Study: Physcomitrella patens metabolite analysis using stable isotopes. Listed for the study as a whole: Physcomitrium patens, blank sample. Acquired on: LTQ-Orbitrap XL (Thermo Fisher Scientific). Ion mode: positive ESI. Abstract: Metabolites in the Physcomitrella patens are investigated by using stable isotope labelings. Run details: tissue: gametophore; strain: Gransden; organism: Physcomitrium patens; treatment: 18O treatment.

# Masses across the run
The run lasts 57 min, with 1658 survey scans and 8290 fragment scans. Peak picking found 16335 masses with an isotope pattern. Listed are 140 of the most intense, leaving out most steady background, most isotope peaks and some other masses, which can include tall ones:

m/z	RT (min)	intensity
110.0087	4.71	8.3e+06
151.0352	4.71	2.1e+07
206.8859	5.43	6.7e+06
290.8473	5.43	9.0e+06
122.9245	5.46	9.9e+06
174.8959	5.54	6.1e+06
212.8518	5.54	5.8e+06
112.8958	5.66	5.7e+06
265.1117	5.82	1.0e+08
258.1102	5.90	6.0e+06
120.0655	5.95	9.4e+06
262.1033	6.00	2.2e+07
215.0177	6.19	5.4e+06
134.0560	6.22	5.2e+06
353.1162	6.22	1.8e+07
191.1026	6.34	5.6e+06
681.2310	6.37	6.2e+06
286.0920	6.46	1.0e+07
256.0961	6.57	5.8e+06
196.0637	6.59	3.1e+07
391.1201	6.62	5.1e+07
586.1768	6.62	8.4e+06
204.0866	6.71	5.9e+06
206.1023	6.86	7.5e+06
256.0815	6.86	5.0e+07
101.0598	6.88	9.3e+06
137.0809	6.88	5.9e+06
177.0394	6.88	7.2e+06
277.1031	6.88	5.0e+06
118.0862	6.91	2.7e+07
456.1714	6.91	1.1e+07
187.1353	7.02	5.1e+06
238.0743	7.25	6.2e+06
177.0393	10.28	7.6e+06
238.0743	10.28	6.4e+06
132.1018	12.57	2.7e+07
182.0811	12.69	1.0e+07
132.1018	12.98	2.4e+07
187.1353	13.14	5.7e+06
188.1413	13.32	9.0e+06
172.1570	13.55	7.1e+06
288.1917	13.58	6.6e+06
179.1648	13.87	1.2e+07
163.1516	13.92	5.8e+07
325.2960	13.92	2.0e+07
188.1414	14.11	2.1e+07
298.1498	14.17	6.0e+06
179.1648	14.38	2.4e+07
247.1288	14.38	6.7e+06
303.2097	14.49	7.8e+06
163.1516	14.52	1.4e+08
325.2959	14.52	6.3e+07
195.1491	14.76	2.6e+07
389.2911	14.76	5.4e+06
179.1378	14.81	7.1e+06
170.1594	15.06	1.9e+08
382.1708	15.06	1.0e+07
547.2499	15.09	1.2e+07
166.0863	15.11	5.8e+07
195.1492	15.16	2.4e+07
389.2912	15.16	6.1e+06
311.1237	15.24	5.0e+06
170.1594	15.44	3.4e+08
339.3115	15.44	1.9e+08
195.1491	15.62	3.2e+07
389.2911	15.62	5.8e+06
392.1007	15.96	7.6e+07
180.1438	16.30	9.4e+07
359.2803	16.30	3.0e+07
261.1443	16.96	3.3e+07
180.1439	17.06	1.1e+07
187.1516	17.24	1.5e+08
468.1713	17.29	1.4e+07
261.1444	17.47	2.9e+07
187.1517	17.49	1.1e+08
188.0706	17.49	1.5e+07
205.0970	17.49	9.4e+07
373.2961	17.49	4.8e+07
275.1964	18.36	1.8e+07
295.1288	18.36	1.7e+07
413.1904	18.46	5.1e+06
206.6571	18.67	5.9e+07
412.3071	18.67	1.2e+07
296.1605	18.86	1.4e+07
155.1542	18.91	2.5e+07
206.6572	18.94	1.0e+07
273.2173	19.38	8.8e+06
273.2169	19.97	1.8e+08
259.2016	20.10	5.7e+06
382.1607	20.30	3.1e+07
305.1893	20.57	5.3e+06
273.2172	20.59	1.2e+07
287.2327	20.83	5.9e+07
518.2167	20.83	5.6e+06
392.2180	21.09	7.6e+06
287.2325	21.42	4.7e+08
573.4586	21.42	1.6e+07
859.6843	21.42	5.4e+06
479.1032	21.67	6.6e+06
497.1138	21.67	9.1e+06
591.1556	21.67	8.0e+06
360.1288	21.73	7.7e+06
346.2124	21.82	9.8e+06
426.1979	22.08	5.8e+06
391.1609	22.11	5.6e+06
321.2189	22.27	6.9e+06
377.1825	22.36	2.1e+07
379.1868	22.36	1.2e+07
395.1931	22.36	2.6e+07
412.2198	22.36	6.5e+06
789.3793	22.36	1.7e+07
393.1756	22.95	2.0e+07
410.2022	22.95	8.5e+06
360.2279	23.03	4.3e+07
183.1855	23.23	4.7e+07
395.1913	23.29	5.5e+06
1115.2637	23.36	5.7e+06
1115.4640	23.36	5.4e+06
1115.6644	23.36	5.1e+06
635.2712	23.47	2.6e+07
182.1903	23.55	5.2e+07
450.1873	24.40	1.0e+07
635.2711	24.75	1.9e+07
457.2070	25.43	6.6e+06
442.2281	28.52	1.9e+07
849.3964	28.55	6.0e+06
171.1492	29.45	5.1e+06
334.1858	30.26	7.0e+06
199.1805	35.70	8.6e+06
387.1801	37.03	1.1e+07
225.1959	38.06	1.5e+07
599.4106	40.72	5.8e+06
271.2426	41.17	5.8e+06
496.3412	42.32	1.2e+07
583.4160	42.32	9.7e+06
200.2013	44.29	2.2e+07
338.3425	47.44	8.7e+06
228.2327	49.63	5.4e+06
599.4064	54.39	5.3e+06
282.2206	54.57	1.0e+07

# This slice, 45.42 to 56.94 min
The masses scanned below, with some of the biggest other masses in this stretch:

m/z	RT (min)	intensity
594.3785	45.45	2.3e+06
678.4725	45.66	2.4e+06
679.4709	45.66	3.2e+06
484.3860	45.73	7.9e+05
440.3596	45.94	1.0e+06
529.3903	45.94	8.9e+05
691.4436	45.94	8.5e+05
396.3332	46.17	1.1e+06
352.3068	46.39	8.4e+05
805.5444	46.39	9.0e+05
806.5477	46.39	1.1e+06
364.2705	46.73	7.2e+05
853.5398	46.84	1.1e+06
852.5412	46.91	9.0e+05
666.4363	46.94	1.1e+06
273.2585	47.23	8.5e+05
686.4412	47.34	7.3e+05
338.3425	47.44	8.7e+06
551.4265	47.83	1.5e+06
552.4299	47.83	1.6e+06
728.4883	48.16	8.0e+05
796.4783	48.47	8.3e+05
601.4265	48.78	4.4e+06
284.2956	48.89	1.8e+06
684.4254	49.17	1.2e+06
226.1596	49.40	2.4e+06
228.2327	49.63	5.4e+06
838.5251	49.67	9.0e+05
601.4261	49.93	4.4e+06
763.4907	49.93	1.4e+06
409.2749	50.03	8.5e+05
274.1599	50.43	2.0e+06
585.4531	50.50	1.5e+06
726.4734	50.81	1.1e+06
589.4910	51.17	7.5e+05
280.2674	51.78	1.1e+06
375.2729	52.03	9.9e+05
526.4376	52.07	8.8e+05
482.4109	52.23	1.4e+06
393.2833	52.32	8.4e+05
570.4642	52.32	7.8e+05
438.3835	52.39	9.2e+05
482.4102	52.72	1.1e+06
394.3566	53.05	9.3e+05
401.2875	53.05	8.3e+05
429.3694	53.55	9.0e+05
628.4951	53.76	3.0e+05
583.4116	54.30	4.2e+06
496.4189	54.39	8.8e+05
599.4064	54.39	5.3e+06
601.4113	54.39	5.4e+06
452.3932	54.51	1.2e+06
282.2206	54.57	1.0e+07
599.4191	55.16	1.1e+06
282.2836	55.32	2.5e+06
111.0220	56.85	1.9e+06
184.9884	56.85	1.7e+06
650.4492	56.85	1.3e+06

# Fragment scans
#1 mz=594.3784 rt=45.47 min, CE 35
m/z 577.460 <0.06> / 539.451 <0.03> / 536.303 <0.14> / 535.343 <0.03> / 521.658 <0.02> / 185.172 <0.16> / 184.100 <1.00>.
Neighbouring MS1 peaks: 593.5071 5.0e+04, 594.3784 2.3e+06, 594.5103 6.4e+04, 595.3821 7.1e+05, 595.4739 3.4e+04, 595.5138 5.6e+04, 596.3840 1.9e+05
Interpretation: Tentatively the lipid PC 21:1;O (C29H56NO9P, [M+H]+). This scan alone may not settle the call.
Fragment ions: 536.303 C25H47NO9P+ (C4H10 lost)

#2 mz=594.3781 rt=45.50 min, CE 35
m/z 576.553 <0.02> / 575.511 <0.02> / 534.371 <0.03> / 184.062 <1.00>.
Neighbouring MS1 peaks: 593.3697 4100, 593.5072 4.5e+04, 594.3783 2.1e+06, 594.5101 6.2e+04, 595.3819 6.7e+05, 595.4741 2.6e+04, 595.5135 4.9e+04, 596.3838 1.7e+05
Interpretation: Tentatively the lipid PC 21:1;O (C29H56NO9P, [M+H]+). This scan alone may not settle the call.
Fragment ions: 184.062 C8H10NO4+

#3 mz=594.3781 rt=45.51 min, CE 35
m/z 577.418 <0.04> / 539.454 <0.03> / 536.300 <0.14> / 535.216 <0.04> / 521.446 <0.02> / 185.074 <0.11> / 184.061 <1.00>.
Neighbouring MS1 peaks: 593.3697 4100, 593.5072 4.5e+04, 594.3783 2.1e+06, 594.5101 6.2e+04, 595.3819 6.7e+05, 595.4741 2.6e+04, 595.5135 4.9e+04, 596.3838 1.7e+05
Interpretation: Tentatively the lipid PC 21:1;O (C29H56NO9P, [M+H]+). This scan alone may not settle the call.
Fragment ions: 184.061 C8H10NO4+; 536.300 C25H47NO9P+ (C4H10 lost)

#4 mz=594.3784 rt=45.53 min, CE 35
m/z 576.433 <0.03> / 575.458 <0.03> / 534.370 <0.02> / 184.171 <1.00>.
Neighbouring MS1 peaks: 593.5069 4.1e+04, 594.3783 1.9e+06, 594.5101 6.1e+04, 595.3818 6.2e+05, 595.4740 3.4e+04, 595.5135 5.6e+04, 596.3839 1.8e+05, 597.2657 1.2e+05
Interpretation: Tentatively the lipid PC 21:1;O (C29H56NO9P, [M+H]+). This scan alone may not settle the call.
Fragment ions: 184.171 C11H22NO+

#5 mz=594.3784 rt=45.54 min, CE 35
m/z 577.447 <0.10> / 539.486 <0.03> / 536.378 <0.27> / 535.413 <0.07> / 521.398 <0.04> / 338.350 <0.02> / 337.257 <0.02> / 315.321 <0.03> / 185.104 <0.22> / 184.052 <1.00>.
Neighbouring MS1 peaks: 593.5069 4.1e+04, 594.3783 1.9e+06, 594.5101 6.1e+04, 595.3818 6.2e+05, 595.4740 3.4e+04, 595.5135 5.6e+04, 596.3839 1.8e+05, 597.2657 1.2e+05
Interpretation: Tentatively the lipid PC 21:1;O (C29H56NO9P, [M+H]+). This scan alone may not settle the call.

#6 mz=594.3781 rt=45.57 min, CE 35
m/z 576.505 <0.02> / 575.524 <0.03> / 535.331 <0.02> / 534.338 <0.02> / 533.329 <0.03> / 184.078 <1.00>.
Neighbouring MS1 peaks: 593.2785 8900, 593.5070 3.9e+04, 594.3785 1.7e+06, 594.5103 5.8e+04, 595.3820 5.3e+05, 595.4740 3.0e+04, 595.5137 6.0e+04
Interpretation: Tentative composition C29H57NO9P+. This scan alone may not settle the call. Some main peaks are unassigned, so the spectrum may be mixed.

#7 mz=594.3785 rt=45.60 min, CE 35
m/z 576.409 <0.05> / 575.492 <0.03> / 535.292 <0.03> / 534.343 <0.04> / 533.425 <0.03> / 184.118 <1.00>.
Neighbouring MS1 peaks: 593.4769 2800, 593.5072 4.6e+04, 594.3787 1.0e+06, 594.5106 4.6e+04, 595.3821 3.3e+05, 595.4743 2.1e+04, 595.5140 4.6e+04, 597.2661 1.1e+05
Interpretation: Tentative composition C29H57NO9P+. This scan alone may not settle the call. Some main peaks are unassigned, so the spectrum may be mixed.

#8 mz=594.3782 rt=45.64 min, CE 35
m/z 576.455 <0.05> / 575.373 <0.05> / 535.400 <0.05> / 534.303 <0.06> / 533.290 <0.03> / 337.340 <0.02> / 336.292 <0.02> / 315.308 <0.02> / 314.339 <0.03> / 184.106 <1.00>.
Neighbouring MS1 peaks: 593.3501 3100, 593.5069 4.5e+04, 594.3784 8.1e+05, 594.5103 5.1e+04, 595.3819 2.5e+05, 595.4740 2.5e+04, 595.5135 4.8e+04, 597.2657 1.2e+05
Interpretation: Tentative composition C29H57NO9P+. This scan alone may not settle the call. Some main peaks are unassigned, so the spectrum may be mixed.

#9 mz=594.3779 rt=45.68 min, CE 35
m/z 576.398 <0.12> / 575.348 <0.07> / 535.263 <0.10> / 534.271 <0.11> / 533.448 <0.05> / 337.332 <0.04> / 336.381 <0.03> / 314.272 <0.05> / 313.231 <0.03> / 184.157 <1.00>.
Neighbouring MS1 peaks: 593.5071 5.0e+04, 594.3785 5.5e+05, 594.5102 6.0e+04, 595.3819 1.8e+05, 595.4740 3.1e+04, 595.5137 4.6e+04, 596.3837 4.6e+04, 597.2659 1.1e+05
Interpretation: Tentative composition C29H57NO9P+. This scan alone may not settle the call. Some main peaks are unassigned, so the spectrum may be mixed.

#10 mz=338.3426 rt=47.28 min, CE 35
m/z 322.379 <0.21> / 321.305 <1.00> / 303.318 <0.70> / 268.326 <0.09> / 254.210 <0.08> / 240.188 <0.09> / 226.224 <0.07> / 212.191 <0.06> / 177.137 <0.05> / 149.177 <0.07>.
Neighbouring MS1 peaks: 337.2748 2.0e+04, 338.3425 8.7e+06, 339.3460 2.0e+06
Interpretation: Tentative composition C22H44NO+. The call may need more than this one scan.

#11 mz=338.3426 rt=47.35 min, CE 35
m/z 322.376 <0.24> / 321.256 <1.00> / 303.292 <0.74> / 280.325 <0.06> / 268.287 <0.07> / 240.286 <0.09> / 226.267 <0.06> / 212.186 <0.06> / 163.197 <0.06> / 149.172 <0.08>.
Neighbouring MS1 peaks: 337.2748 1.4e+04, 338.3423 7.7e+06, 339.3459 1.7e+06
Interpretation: Tentative composition C22H44NO+. This scan alone may not settle the call. Some main peaks are unassigned, so the spectrum may be mixed.

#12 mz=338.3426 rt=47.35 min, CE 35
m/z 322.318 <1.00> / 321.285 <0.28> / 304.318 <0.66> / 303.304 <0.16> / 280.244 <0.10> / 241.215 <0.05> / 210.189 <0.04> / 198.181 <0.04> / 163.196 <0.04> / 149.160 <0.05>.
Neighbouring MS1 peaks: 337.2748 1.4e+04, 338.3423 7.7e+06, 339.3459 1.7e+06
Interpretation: Tentative composition C22H44NO+. This scan alone may not settle the call. Some main peaks are unassigned, so the spectrum may be mixed.

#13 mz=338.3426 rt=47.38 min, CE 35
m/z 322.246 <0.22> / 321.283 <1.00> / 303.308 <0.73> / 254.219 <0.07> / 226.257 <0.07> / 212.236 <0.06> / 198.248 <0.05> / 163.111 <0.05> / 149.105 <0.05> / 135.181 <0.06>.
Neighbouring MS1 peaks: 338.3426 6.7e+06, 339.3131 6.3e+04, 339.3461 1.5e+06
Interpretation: Tentative composition C22H44NO+. This scan alone may not settle the call. Some main peaks are unassigned, so the spectrum may be mixed.

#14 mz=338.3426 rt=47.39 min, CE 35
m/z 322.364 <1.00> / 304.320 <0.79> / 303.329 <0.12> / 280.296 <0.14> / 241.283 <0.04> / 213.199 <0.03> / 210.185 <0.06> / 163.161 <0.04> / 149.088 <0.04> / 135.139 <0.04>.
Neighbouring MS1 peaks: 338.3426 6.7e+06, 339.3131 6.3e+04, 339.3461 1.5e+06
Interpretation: Tentative composition C22H44NO+. This scan alone may not settle the call. Some main peaks are unassigned, so the spectrum may be mixed.

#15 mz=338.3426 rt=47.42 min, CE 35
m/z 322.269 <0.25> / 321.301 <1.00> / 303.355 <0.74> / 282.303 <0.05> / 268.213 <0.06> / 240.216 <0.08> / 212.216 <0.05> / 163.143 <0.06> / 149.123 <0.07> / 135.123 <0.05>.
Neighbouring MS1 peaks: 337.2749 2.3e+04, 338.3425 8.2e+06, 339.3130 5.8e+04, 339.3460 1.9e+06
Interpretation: Tentative composition C22H44NO+. This scan alone may not settle the call.

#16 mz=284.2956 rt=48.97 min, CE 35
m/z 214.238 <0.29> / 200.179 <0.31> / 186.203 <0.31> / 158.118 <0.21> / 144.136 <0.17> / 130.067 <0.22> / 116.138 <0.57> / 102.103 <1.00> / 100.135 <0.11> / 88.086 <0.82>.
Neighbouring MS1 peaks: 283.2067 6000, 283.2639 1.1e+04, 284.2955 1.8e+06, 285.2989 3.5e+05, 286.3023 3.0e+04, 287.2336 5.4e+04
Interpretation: Tentative composition C18H38NO+. Some main peaks are unassigned, so the spectrum may be mixed.

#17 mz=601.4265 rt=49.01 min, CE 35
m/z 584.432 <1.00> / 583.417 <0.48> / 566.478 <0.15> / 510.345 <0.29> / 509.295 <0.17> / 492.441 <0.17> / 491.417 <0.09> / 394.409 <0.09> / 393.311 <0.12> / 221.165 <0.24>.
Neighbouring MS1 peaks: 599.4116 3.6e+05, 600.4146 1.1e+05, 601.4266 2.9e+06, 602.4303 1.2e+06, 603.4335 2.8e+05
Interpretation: Tentative composition C40H57O4+. Some main peaks are unassigned, so the spectrum may be mixed.

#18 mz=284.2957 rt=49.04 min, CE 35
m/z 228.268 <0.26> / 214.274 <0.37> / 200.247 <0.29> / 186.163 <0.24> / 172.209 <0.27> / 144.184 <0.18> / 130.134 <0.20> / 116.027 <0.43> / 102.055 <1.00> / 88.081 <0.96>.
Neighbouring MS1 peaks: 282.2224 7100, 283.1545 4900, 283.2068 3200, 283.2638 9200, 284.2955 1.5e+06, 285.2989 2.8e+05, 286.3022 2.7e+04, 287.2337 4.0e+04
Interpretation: Tentative composition C18H38NO+. Some main peaks are unassigned, so the spectrum may be mixed.

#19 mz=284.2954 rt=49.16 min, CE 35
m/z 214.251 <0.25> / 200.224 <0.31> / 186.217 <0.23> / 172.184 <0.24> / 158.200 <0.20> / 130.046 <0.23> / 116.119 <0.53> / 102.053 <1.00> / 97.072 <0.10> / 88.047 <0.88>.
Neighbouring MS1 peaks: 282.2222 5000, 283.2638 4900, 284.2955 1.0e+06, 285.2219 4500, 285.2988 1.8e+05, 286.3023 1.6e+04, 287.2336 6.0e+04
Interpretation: Tentative composition C18H38NO+. Some main peaks are unassigned, so the spectrum may be mixed.

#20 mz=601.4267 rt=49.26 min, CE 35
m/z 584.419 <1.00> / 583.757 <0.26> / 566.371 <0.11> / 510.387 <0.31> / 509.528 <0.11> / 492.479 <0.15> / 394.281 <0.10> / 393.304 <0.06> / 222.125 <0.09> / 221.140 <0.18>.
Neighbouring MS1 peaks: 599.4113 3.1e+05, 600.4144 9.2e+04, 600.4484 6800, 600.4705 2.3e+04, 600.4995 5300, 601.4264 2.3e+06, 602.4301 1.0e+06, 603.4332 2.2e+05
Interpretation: Tentative composition C40H57O4+.

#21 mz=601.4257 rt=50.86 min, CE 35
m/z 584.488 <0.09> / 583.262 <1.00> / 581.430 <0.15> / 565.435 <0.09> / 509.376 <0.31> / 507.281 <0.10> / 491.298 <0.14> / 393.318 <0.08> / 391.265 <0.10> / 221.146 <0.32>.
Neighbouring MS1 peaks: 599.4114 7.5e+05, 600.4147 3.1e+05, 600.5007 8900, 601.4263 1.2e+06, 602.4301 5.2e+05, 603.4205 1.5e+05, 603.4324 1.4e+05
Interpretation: Tentative composition C40H57O4+. Some main peaks are unassigned, so the spectrum may be mixed.

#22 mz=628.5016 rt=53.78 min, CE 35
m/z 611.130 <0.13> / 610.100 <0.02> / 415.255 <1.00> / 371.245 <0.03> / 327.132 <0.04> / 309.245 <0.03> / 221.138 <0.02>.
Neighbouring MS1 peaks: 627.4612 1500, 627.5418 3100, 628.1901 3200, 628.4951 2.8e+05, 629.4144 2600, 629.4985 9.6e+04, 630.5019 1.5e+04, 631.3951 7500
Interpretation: Tentatively CCCCCCCCCCCCCCOCCOCCOCCOCCOCCOCCOCCOCCOCCO or a related isomer (C32H66O10, [M+NH4]+).
Fragment ions: 415.255 C18H39O10+

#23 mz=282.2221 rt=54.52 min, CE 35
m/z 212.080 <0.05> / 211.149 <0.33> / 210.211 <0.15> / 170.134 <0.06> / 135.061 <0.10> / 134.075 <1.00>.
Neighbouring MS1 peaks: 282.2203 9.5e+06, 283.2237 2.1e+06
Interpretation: Ion formula C20H28N+; adduct and structure open. This scan alone may not settle the call. Some main peaks are unassigned, so the spectrum may be mixed.

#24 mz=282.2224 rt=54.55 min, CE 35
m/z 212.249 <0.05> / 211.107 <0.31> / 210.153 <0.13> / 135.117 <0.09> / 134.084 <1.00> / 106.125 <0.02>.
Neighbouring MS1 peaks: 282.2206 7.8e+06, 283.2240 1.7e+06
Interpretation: Ion formula C20H28N+; adduct and structure open. This scan alone may not settle the call. Some main peaks are unassigned, so the spectrum may be mixed.

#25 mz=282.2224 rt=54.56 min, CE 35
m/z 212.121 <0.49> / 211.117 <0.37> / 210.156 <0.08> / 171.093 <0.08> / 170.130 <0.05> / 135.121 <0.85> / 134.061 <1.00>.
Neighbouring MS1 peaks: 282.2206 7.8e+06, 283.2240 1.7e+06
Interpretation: Ion formula C20H28N+; adduct and structure open. This scan alone may not settle the call. Some main peaks are unassigned, so the spectrum may be mixed.

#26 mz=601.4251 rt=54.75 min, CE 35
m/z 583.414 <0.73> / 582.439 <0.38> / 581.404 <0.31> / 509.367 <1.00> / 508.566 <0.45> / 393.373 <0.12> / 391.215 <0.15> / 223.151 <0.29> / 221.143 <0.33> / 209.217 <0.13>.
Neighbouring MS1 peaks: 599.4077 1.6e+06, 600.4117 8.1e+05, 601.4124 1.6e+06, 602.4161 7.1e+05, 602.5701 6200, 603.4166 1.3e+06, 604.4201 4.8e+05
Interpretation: Tentative composition C40H57O4+. The spectrum may be mixed.

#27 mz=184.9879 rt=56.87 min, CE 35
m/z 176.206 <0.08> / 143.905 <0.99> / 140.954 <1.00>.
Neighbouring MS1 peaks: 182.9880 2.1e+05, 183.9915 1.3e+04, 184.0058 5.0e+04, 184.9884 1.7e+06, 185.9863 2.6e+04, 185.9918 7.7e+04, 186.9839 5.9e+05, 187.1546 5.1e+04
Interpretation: Likely inorganic or metal-containing ion.

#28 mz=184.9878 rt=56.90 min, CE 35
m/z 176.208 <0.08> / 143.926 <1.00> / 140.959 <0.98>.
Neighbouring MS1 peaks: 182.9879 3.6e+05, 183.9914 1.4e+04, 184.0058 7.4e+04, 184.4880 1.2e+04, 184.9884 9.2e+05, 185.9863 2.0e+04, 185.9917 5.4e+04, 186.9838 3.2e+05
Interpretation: Likely inorganic or metal-containing ion.

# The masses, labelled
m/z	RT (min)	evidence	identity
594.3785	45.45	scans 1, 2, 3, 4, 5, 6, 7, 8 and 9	tentatively PC 21:1;O, C29H56NO9P [M+H]+
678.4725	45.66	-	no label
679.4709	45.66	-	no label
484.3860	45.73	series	probably an ethoxylated polymer, one of a series 44.026 Da apart in neutral mass
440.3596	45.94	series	probably an ethoxylated polymer, one of a series 44.026 Da apart in neutral mass
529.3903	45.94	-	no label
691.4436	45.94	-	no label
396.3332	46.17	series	probably an ethoxylated polymer, one of a series 44.026 Da apart in neutral mass
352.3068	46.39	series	probably an ethoxylated polymer, one of a series 44.026 Da apart in neutral mass
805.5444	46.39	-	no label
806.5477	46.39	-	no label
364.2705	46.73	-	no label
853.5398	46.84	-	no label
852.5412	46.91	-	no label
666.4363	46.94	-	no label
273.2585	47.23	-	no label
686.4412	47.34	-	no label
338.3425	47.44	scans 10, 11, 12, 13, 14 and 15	tentatively C22H44NO+
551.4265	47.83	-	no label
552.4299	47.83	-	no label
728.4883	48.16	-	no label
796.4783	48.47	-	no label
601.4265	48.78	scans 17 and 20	tentatively C40H57O4+ (the spectrum may be mixed)
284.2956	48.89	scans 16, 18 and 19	tentatively C18H38NO+ (the spectrum may be mixed)
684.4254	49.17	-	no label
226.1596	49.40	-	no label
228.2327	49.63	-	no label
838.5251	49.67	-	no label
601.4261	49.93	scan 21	tentatively C40H57O4+ (the spectrum may be mixed)
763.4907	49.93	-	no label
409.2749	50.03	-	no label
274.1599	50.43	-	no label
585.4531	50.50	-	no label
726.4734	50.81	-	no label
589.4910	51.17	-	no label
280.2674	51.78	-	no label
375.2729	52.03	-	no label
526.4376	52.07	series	probably an ethoxylated polymer, one of a series 44.026 Da apart in neutral mass
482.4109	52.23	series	probably an ethoxylated polymer, one of a series 44.026 Da apart in neutral mass
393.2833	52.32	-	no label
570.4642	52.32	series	probably an ethoxylated polymer, one of a series 44.026 Da apart in neutral mass
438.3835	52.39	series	probably an ethoxylated polymer, one of a series 44.026 Da apart in neutral mass
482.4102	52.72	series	probably an ethoxylated polymer, one of a series 44.026 Da apart in neutral mass
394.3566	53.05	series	probably an ethoxylated polymer, one of a series 44.026 Da apart in neutral mass
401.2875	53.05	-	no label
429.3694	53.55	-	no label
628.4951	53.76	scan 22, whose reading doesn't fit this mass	no label
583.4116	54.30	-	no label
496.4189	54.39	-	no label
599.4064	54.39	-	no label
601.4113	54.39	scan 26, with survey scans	probably an isotope peak of 599.4064, and not the ion that its scan alone suggests
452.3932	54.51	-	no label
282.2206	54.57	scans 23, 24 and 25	probably C20H28N+ (the spectrum may be mixed)
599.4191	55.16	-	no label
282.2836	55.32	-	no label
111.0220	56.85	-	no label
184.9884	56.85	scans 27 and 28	probably an inorganic or metal-containing ion
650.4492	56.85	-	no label